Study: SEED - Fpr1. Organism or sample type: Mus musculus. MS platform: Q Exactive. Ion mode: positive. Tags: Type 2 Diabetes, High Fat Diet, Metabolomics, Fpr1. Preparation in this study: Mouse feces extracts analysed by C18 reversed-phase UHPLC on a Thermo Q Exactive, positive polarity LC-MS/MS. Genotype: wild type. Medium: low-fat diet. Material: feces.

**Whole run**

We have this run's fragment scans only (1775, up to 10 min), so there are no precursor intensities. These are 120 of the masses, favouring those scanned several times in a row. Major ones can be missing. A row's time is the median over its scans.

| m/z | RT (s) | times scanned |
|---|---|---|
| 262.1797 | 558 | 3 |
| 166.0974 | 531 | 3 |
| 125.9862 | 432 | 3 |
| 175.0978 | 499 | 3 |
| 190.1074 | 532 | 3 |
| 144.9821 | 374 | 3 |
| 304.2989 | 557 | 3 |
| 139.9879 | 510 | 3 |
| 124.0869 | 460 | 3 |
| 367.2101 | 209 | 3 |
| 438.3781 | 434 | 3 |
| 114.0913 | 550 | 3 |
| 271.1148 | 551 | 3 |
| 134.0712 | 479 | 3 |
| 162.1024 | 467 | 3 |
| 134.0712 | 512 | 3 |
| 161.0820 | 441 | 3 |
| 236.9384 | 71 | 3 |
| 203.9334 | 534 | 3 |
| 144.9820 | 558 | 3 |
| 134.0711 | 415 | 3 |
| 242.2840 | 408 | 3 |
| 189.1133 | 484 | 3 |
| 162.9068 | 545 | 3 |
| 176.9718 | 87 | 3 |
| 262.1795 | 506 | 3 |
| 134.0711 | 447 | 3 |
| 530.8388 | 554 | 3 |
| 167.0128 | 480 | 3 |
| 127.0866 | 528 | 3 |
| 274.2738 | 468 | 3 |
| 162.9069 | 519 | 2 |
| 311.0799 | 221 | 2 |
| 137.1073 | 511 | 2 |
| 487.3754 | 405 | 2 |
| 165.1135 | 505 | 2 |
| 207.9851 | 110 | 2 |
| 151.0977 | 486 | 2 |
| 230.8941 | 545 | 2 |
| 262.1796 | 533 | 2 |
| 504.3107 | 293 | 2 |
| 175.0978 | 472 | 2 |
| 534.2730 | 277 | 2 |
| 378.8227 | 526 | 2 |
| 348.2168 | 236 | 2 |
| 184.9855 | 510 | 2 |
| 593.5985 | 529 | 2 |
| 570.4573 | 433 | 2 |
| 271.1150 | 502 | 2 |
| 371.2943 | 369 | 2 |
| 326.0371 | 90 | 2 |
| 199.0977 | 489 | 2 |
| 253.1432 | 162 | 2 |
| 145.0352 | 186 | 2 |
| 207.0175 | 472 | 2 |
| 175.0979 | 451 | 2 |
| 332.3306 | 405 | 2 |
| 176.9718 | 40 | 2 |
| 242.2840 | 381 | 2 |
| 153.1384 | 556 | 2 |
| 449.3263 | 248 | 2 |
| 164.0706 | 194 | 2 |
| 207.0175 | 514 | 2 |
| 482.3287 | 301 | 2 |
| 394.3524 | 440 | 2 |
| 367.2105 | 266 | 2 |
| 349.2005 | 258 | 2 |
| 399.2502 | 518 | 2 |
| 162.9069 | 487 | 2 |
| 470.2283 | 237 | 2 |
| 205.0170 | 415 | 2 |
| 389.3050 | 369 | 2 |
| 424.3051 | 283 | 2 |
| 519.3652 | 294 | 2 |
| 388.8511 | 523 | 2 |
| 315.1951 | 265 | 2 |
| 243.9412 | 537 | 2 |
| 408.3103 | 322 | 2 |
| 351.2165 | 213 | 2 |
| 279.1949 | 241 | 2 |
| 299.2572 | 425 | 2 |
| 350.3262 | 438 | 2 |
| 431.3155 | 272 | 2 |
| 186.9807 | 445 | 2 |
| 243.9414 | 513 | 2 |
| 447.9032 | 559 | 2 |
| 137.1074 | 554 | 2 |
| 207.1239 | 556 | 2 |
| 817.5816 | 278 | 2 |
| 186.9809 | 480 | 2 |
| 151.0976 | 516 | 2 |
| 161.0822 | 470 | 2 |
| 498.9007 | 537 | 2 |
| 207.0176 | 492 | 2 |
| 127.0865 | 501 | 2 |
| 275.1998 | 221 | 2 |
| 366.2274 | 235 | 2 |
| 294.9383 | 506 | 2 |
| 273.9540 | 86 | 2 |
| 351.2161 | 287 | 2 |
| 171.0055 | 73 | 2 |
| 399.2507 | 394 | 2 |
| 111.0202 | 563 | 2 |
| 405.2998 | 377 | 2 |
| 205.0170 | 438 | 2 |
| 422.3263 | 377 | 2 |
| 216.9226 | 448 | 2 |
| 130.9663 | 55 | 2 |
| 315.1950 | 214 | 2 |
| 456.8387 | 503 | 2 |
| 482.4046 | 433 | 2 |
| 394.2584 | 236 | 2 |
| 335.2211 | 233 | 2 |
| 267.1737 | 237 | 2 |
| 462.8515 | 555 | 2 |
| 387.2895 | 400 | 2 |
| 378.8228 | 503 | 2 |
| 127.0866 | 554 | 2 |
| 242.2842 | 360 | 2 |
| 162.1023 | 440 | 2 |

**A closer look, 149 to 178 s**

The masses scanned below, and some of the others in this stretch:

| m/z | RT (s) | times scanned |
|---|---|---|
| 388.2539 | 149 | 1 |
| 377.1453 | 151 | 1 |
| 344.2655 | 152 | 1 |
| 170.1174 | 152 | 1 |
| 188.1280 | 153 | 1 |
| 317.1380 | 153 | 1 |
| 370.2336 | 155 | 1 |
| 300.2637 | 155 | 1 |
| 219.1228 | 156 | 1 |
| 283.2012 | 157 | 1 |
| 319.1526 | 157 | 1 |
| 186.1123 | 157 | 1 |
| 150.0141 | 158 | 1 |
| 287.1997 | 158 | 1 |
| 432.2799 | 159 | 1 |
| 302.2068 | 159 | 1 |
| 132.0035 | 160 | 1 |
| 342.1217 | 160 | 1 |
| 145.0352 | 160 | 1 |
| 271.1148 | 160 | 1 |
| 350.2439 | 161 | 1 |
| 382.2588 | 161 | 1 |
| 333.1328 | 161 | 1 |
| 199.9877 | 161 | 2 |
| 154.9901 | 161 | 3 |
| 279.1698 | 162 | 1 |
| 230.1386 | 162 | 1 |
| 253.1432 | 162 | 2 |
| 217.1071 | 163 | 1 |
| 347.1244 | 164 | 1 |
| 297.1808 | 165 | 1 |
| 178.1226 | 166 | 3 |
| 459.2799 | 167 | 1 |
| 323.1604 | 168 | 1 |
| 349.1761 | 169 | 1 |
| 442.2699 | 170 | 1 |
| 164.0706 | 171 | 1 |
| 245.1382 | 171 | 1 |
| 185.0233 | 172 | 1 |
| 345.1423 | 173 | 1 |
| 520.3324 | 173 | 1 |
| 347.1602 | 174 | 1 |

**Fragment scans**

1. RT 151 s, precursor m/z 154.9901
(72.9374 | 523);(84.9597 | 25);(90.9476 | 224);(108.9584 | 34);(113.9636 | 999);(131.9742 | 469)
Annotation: Reads as inorganic or metal-containing ion. Confidence 0.80.

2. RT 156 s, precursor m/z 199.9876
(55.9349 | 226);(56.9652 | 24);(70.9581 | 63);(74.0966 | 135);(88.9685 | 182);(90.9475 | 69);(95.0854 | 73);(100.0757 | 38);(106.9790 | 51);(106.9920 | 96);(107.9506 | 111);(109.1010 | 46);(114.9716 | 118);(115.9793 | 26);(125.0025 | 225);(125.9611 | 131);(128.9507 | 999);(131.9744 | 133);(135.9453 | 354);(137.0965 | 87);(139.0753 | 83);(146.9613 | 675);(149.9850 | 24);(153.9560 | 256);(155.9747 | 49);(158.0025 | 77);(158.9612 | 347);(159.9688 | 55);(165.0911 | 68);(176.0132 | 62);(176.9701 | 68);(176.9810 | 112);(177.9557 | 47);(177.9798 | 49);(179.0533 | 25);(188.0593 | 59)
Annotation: Reads as inorganic or metal-containing ion. Confidence 0.80.

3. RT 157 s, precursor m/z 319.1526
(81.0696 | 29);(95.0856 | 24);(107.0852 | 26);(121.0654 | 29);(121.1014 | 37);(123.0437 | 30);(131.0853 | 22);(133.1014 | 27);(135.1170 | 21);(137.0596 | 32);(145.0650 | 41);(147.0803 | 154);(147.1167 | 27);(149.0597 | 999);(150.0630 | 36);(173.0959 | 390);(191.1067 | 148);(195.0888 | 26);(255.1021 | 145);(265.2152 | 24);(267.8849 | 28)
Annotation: Tentative composition C18H23O5+. Confidence 0.70.
Annotated peaks:
  m/z 255.1021 C16H15O3+
  m/z 191.1067 C12H15O2+
  m/z 173.0959 C12H13O+
  m/z 149.0597 C9H9O2+
  m/z 147.0803 C10H11O+
  m/z 145.0650 C10H9O+

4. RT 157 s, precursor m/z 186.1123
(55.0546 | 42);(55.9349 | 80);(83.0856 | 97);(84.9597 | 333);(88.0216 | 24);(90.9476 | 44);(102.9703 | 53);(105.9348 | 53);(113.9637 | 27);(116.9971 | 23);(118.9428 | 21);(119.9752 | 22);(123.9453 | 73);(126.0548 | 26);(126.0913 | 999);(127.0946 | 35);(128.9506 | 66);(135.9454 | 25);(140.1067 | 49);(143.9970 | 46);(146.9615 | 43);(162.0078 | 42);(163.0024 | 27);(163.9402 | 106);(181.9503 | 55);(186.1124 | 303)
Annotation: Likely formula C9H15NO3 ([M+H]+, ion C9H16NO3+). This scan alone may not settle the call. Confidence 0.72.
Annotated peaks:
  m/z 186.1124 C9H16NO3+ (precursor)
  m/z 140.1067 C8H14NO+ loss of CH2O2
  m/z 126.0913 C7H12NO+ loss of C2H4O2
  m/z 83.0856 C6H11+
  m/z 55.0546 C4H7+

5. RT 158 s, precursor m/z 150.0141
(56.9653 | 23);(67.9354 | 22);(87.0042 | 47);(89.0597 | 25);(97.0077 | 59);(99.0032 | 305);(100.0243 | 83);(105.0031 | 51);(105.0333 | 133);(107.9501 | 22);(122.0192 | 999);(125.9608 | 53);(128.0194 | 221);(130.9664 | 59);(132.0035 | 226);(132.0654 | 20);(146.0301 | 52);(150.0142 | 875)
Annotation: Losses from the precursor: H2O to 132.0035, CO to 122.0192.

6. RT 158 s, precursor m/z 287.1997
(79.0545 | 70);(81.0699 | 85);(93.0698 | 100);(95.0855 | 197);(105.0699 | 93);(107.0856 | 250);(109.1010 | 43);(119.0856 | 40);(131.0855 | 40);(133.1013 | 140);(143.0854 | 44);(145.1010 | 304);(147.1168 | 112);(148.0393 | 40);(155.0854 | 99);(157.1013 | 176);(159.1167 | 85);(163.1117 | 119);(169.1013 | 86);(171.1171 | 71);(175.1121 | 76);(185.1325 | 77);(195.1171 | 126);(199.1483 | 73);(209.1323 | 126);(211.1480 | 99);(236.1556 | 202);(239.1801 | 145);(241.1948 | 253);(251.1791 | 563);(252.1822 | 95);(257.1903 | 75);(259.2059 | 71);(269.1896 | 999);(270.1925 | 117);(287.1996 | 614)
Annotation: Composition C19H27O2+; not identified further. Confidence 0.98.
Annotated peaks:
  m/z 287.1996 C19H27O2+ (precursor)
  m/z 269.1896 C19H25O+ loss of H2O
  m/z 259.2059 C18H27O+ loss of CO
  m/z 257.1903 C18H25O+ loss of CH2O
  m/z 251.1791 C19H23+ loss of 2 H2O
  m/z 241.1948 C18H25+ loss of CH2O2
  m/z 239.1801 C18H23+ loss of CH4O2
  m/z 236.1556 C18H20+•
  m/z 211.1480 C16H19+ loss of C3H8O2
  m/z 209.1323 C16H17+
  m/z 199.1483 C15H19+ loss of C4H8O2
  m/z 185.1325 C14H17+
  m/z 175.1121 C12H15O+
  m/z 171.1171 C13H15+
  m/z 169.1013 C13H13+
  m/z 163.1117 C11H15O+
  m/z 159.1167 C12H15+
  m/z 157.1013 C12H13+
  m/z 155.0854 C12H11+
  m/z 147.1168 C11H15+
  m/z 145.1010 C11H13+
  m/z 143.0854 C11H11+
  m/z 133.1013 C10H13+
  m/z 119.0856 C9H11+
  m/z 109.1010 C8H13+
  m/z 107.0856 C8H11+
  m/z 105.0699 C8H9+
  m/z 95.0855 C7H11+
  m/z 93.0698 C7H9+
  m/z 81.0699 C6H9+
  m/z 79.0545 C6H7+

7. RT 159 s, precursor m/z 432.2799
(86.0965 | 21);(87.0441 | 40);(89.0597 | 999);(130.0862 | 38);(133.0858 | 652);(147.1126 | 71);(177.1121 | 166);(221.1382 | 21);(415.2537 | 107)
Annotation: Likely Nonaethylene glycol, OCCOCCOCCOCCOCCOCCOCCOCCOCCO (C18H38O10, [M+NH4]+). Confidence 0.88.
Chance of each structure for C18H38O10 [M+NH4]+:
  0.88 Nonaethylene glycol, OCCOCCOCCOCCOCCOCCOCCOCCOCCO
  0.12 none of these
Annotated peaks:
  m/z 415.2537 C18H39O10+ loss of NH3
  m/z 177.1121 C8H17O4+ (piece *CCOCCOCCOCCO)
  m/z 133.0858 C6H13O3+ (piece *CCOCCOCCO)
  m/z 89.0597 C4H9O2+ (piece *CCOCCO)
  m/z 87.0441 C4H7O2+

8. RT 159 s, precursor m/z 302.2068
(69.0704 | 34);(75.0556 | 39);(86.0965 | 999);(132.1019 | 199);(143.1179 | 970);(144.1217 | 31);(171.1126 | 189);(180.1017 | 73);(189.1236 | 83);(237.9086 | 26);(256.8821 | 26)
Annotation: Likely formula C14H27N3O4 ([M+H]+, ion C14H28N3O4+). Confidence 0.99.
Chance of each structure for C14H27N3O4 [M+H]+:
  0.17 Gly-Ile-Ile, CCC(C)C(NC(=O)C(NC(=O)CN)C(C)CC)C(=O)O
  0.05 Gly-Leu-Ile, CCC(C)C(NC(=O)C(CC(C)C)NC(=O)CN)C(=O)O
  0.04 Gly-Ile-Leu, CCC(C)C(NC(=O)CN)C(=O)NC(CC(C)C)C(=O)O
  0.74 none of these
Annotated peaks:
  m/z 189.1236 C8H17N2O3+
  m/z 171.1126 C8H15N2O2+
  m/z 143.1179 C7H15N2O+
  m/z 132.1019 C6H14NO2+
  m/z 86.0965 C5H12N+

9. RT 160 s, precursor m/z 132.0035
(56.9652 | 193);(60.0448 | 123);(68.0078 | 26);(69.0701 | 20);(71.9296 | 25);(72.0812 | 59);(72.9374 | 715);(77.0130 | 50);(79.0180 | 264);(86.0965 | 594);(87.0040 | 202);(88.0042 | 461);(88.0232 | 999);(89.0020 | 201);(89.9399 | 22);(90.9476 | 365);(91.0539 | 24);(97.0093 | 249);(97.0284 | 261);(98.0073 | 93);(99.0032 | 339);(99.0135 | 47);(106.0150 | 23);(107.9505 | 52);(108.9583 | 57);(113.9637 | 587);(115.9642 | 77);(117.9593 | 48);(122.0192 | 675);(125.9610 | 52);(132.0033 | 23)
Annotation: Unknown.

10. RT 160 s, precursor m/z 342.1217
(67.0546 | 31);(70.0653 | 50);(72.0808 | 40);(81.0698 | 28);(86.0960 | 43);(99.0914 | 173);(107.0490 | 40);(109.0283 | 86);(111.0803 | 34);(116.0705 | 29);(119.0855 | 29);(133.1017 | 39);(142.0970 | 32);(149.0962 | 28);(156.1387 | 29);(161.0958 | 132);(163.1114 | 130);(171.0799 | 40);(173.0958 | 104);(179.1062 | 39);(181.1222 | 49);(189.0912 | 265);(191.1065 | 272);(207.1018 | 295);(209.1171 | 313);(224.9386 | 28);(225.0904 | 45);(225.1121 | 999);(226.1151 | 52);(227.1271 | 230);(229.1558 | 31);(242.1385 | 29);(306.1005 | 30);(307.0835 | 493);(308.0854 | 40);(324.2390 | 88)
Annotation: By mass alone: 163.1114 C11H15O+, 109.0283 C6H5O2+, 99.0914 C5H11N2+.

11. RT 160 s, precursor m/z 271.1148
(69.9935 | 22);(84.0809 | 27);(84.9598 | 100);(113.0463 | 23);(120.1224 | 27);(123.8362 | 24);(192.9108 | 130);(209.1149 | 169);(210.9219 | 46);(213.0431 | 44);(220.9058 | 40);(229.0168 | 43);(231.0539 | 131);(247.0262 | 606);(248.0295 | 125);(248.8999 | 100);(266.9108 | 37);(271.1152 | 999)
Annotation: Reads as inorganic or metal-containing ion. This scan alone may not settle the call. Confidence 0.78.

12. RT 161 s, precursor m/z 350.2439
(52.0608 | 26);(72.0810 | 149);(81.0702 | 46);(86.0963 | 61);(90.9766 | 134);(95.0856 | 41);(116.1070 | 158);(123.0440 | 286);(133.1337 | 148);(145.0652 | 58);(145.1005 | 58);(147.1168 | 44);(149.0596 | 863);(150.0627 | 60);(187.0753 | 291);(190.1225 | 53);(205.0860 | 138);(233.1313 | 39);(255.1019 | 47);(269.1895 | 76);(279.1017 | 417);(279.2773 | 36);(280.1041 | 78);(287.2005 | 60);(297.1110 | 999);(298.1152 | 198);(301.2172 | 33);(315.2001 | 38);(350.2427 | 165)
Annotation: Likely formula C19H31N3O3 ([M+H]+, ion C19H32N3O3+). This scan alone may not settle the call. Confidence 0.89.
Annotated peaks:
  m/z 350.2427 C19H32N3O3+ (precursor)
  m/z 205.0860 C12H13O3+
  m/z 190.1225 C12H16NO+
  m/z 187.0753 C12H11O2+
  m/z 149.0596 C9H9O2+
  m/z 147.1168 C11H15+
  m/z 145.1005 C11H13+
  m/z 145.0652 C10H9O+
  m/z 133.1337 C6H17N2O+
  m/z 123.0440 C7H7O2+
  m/z 116.1070 C6H14NO+
  m/z 95.0856 C7H11+
  m/z 86.0963 C5H12N+
  m/z 81.0702 C6H9+
  m/z 72.0810 C4H10N+

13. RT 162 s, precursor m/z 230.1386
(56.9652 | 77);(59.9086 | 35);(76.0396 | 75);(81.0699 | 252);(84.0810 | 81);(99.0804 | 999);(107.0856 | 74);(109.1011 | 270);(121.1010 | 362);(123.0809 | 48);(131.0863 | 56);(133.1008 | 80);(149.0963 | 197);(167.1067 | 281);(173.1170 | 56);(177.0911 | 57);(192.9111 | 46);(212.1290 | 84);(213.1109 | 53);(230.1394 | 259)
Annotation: Composition C11H20NO4+; not identified further. Confidence 0.98.
Annotated peaks:
  m/z 230.1394 C11H20NO4+ (precursor)
  m/z 212.1290 C11H18NO3+ loss of H2O
  m/z 177.0911 C11H13O2+ loss of 2 H2O + NH3
  m/z 173.1170 C9H17O3+ loss of C2H3NO
  m/z 167.1067 C10H15O2+ loss of CH5NO2
  m/z 149.0963 C10H13O+
  m/z 133.1008 C10H13+
  m/z 131.0863 C10H11+
  m/z 123.0809 C8H11O+
  m/z 121.1010 C9H13+
  m/z 109.1011 C8H13+
  m/z 107.0856 C8H11+
  m/z 99.0804 C6H11O+
  m/z 84.0810 C5H10N+
  m/z 81.0699 C6H9+
  m/z 76.0396 C2H6NO2+

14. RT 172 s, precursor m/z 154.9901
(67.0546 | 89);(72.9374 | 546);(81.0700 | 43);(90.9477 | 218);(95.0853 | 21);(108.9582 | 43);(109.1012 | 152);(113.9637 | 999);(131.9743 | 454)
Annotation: Reads as inorganic or metal-containing ion. Confidence 0.80.

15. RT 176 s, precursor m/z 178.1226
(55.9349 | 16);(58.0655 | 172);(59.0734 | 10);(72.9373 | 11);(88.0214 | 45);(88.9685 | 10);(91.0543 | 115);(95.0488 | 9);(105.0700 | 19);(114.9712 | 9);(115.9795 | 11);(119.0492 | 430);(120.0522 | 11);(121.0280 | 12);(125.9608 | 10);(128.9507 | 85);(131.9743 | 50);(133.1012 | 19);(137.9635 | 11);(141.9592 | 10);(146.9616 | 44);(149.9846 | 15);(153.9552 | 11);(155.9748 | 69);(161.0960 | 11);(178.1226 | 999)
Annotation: Likely trimethyl(phenacyl)azanium, C[N+](C)(C)CC(=O)c1ccccc1 (C11H16NO, [M]+). Confidence 0.74.
Chance of each structure for C11H16NO [M]+:
  0.74 trimethyl(phenacyl)azanium, C[N+](C)(C)CC(=O)c1ccccc1
  0.26 none of these
Annotated peaks:
  m/z 178.1226 C11H16NO+ (precursor)
  m/z 133.1012 C10H13+ loss of CH3NO
  m/z 119.0492 C8H7O+ (piece *CC(=O)c1ccccc1)
  m/z 105.0700 C8H9+ loss of C3H7NO
  m/z 91.0543 C7H7+ loss of C4H9NO
  m/z 58.0655 C3H8N+ dimethyliminium

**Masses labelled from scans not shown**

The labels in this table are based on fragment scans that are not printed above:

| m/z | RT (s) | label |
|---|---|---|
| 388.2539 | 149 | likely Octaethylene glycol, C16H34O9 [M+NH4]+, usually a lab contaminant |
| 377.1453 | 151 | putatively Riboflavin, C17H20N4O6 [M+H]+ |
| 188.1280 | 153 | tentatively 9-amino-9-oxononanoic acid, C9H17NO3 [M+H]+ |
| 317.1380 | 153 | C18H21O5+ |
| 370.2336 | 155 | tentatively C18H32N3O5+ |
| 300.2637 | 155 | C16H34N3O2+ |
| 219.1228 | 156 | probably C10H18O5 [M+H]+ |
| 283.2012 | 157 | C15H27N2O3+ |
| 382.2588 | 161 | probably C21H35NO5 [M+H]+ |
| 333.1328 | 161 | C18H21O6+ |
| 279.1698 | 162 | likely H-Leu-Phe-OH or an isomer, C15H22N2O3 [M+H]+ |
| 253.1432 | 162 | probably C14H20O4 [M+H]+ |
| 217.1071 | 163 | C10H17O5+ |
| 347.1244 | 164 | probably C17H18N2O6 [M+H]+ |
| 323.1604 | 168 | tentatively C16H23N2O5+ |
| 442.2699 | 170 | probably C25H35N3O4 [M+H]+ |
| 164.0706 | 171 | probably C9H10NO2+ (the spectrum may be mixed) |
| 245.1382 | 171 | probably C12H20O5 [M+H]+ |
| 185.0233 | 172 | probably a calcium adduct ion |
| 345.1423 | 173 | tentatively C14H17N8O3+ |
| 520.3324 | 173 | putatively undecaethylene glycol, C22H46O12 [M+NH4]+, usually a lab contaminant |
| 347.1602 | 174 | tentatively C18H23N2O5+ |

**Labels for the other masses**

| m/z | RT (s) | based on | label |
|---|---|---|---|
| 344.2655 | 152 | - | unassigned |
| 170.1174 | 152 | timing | probably [M+H-H2O]+ of the molecule that gives 188.1280 (tentatively 9-amino-9-oxononanoic acid) |
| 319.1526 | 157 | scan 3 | tentatively C18H23O5+ |
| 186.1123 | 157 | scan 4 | probably C9H15NO3 [M+H]+ |
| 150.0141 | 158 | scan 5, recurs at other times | unassigned (perhaps background, or a peak's tail) |
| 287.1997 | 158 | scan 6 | C19H27O2+ |
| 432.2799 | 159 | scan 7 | likely Nonaethylene glycol, C18H38O10 [M+NH4]+, usually a lab contaminant |
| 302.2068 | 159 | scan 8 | probably C14H27N3O4 [M+H]+ |
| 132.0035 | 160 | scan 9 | unassigned |
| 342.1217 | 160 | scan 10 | unassigned |
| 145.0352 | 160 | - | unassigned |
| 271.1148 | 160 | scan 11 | probably an inorganic or metal-containing ion |
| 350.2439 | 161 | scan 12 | probably C19H31N3O3 [M+H]+ |
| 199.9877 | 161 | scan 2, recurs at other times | probably an inorganic or metal-containing ion (perhaps background, or a peak's tail) |
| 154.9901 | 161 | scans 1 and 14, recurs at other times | probably an inorganic or metal-containing ion (perhaps background, or a peak's tail) |
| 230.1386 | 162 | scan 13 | C11H20NO4+ |
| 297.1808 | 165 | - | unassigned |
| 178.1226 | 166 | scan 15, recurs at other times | likely trimethyl(phenacyl)azanium, C11H16NO [M]+ (perhaps background, or a peak's tail) |
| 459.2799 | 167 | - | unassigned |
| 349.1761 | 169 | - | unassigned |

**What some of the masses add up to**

- At 153 s, 2 masses probably come from one molecule, tentatively 9-amino-9-oxononanoic acid (C9H17NO3): 188.1280 [M+H]+ and 170.1174 [M+H-H2O]+.